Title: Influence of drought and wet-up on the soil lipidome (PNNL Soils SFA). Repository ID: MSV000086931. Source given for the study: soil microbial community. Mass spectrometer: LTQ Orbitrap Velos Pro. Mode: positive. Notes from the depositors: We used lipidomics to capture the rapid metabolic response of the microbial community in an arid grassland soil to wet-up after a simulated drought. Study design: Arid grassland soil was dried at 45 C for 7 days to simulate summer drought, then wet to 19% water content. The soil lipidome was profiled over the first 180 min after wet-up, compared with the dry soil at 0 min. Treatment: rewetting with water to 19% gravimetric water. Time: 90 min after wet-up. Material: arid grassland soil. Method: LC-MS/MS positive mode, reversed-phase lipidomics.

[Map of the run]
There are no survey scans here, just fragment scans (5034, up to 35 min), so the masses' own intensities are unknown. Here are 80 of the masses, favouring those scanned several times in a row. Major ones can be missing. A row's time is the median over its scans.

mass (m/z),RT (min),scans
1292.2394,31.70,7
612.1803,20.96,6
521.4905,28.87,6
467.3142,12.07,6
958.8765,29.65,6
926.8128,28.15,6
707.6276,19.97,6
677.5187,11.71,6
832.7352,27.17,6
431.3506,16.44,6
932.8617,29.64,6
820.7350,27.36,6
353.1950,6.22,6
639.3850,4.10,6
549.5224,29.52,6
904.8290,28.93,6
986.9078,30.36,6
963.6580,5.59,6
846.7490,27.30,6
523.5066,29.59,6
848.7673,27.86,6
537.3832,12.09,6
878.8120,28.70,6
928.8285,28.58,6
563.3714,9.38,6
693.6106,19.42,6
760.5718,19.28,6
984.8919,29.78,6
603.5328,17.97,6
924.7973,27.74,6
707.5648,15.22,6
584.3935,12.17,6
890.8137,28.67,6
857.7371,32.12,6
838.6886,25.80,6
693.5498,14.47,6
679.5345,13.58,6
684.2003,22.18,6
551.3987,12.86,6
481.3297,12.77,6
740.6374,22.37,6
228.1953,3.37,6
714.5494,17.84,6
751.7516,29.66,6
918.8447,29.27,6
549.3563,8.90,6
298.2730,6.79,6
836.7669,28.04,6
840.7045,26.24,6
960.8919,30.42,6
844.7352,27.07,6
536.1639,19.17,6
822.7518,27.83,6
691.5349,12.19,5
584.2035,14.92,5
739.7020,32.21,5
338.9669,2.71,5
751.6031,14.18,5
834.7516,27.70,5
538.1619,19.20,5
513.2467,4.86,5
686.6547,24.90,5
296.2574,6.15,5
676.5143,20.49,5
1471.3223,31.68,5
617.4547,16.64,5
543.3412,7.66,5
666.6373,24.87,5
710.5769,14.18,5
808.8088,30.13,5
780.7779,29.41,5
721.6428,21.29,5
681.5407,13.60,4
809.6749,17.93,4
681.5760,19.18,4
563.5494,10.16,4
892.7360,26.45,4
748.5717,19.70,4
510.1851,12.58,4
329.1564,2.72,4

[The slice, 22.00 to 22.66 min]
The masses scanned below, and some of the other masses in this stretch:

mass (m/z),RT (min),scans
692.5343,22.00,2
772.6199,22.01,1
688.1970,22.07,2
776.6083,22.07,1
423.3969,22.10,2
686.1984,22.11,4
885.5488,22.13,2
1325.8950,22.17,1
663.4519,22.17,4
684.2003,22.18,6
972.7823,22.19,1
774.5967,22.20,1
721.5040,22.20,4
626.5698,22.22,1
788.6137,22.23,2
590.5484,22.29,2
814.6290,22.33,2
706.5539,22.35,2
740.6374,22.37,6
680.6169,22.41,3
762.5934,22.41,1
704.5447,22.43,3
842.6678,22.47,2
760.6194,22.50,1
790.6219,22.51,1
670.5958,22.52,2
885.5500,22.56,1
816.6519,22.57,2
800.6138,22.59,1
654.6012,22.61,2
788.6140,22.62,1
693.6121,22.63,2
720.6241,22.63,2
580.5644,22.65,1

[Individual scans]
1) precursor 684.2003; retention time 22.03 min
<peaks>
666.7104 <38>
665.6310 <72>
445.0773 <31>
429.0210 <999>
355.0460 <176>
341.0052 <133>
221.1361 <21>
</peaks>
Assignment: Likely siloxane background ion. A better scan would help confirm this. (p = 0.93)

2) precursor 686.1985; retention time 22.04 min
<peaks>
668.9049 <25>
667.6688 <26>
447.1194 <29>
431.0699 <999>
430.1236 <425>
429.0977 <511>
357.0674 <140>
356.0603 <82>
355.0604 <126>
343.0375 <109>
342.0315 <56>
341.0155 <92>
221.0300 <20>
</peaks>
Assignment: Likely siloxane background ion. A better scan would help confirm this. (p = 0.93)

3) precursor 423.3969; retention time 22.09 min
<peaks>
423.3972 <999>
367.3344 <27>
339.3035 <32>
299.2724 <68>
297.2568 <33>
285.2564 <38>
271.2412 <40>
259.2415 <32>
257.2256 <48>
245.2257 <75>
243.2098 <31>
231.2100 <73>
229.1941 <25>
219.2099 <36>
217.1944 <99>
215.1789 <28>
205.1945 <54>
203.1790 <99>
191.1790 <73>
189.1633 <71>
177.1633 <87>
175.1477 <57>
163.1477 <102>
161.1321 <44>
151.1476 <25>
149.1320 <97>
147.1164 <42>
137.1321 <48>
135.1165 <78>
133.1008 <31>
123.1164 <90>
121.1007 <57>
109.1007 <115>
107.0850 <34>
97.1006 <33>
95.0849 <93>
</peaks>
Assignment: Tentative composition C31H51+. (p = 0.81).
Peak formulas, by exact mass:
- m/z 95.0849 C7H11+
- m/z 97.1006 C7H13+
- m/z 107.0850 C8H11+
- m/z 109.1007 C8H13+
- m/z 121.1007 C9H13+
- m/z 123.1164 C9H15+
- m/z 133.1008 C10H13+
- m/z 135.1165 C10H15+
- m/z 137.1321 C10H17+
- m/z 147.1164 C11H15+
- m/z 149.1320 C11H17+
- m/z 151.1476 C11H19+
- m/z 161.1321 C12H17+
- m/z 163.1477 C12H19+
- m/z 175.1477 C13H19+
- m/z 177.1633 C13H21+
- m/z 189.1633 C14H21+
- m/z 191.1790 C14H23+
- m/z 203.1790 C15H23+
- m/z 205.1945 C15H25+
- m/z 215.1789 C16H23+
- m/z 217.1944 C16H25+
- m/z 219.2099 C16H27+
- m/z 229.1941 C17H25+ loss of C14H26
- m/z 231.2100 C17H27+ loss of C14H24
- m/z 243.2098 C18H27+ loss of C13H24
- m/z 245.2257 C18H29+ loss of C13H22
- m/z 257.2256 C19H29+ loss of C12H22
- m/z 259.2415 C19H31+ loss of C12H20
- m/z 271.2412 C20H31+ loss of C11H20
- m/z 285.2564 C21H33+ loss of C10H18
- m/z 297.2568 C22H33+ loss of C9H18
- m/z 299.2724 C22H35+ loss of C9H16
- m/z 339.3035 C25H39+ loss of C6H12
- m/z 367.3344 C27H43+ loss of C4H8
- m/z 423.3972 C31H51+ precursor

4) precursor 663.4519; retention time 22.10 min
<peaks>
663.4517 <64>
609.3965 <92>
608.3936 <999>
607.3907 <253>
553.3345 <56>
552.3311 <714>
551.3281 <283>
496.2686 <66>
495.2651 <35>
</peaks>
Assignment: Likely formula C42H63O4P ([M+H]+, ion C42H64O4P+).

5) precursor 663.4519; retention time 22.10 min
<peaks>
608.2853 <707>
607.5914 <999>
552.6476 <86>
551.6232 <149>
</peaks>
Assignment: Tentative composition C42H64O4P+. A better scan would help confirm this. Much of the strong signal is not assigned to this ion.

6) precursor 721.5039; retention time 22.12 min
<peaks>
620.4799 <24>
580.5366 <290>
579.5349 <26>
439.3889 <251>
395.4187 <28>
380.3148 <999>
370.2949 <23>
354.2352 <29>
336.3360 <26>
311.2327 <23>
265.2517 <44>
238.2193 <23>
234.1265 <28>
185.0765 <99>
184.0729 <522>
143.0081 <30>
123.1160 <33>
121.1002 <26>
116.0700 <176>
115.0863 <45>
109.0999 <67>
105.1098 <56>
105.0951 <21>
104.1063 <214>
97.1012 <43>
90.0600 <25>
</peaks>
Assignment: Low-mass fragments fit 116.0700 C5H10NO2+, 104.1063 C5H14NO+. Commonly read as 104.1063 (choline), though other structures fit.

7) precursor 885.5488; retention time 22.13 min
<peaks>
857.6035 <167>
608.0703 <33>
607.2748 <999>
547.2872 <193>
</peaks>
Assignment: Tentative composition C55H73N4O6+. A better scan would help confirm this.

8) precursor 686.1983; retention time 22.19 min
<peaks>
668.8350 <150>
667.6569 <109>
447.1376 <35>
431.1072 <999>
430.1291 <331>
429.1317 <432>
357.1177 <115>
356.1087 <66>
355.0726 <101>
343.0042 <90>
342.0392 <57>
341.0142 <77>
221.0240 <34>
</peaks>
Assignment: Likely siloxane background ion. A better scan would help confirm this. (p = 0.93)

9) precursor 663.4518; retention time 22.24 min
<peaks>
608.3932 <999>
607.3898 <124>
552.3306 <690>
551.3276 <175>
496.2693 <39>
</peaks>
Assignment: Likely formula C42H63O4P ([M+H]+, ion C42H64O4P+).

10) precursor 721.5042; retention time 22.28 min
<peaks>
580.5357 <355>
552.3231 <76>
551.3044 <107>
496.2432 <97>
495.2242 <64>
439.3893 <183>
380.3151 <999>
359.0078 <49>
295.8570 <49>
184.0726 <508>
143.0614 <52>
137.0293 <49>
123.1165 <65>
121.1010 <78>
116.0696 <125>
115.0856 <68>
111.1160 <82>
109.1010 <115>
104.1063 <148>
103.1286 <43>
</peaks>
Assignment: Low-mass fragments fit 123.1165 C9H15+, 121.1010 C9H13+, 116.0696 C5H10NO2+, 115.0856 C5H11N2O+, 111.1160 C8H15+, 109.1010 C8H13+, 104.1063 C5H14NO+.

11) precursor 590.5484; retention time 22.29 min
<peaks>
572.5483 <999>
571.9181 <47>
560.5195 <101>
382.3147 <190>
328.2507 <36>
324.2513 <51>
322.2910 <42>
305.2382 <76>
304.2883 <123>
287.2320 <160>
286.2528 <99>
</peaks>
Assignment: The ion is C38H72NO3+. A better scan would help confirm this. Much of the strong signal is not assigned to this ion.

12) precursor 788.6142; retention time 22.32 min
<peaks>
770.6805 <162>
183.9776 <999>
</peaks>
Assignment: Tentative composition C44H87NO8P+.

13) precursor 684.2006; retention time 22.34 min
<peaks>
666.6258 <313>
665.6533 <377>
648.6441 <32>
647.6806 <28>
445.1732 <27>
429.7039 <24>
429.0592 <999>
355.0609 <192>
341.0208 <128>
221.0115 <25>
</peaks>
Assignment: Likely siloxane background ion. A better scan would help confirm this. (p = 0.93)

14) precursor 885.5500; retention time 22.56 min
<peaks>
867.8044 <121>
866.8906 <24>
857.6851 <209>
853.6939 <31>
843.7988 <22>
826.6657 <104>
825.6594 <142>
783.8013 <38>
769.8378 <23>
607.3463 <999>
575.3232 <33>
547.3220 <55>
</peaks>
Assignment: Tentatively Pheophytin-b, C=Cc1c(C)c2cc3nc(c4c5[nH]c(cc6nc(cc1[nH]2)C(C=O)=C6CC)c(C)c5C(=O)C4C(=O)OC)C(CCC(=O)OCC=C(C)CCCC(C)CCCC(C)CCCC(C)C)C3C or a related isomer (C55H72N4O6, [M+H]+). (p = 0.61). Likely class: Tetrapyrroles and derivatives. A better scan would help confirm this.
Peak formulas, by exact mass:
- m/z 607.3463 C34H47N4O6+

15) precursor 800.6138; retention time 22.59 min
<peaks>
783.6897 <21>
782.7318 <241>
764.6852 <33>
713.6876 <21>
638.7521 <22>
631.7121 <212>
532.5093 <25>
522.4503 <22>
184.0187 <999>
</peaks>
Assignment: Tentative composition C45H87NO8P+. Much of the strong signal is not assigned to this ion.

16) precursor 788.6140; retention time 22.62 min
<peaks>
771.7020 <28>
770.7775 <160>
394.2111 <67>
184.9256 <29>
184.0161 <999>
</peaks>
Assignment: Likely formula C44H86NO8P ([M+H]+, ion C44H87NO8P+). (p = 0.72). Likely class: Glycerophospholipids.
Peak formulas, by exact mass:
- m/z 184.0161 C7H7NO3P+

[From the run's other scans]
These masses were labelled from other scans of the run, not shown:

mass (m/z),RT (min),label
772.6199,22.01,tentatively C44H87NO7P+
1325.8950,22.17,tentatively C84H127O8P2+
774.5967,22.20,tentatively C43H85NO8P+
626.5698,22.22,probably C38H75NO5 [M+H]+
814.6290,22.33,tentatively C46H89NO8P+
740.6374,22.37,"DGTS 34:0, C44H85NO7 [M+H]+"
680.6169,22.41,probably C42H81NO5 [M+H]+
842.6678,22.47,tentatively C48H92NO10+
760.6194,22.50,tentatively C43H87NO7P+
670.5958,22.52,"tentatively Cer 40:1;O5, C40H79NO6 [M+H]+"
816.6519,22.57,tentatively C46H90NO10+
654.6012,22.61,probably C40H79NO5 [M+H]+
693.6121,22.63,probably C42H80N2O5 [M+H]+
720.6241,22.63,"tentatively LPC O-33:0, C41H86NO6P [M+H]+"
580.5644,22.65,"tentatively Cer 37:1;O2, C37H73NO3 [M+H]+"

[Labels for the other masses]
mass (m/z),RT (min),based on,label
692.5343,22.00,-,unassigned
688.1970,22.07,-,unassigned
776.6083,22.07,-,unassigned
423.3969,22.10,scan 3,tentatively C31H51+
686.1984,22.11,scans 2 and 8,probably a siloxane background ion
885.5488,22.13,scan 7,tentatively C55H73N4O6+
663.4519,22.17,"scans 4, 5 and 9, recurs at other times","probably C42H63O4P [M+H]+ (perhaps background, or a peak's tail)"
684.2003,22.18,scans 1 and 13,probably a siloxane background ion
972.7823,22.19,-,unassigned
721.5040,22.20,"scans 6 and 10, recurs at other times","unassigned (perhaps background, or a peak's tail)"
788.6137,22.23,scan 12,tentatively C44H87NO8P+
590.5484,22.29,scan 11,probably C38H72NO3+ (the spectrum may be mixed)
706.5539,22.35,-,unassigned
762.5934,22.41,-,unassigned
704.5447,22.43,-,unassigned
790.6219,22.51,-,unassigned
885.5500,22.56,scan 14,"tentatively Pheophytin-b or an isomer, C55H72N4O6 [M+H]+"
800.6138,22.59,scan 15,tentatively C45H87NO8P+ (the spectrum may be mixed)
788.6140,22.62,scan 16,probably C44H86NO8P [M+H]+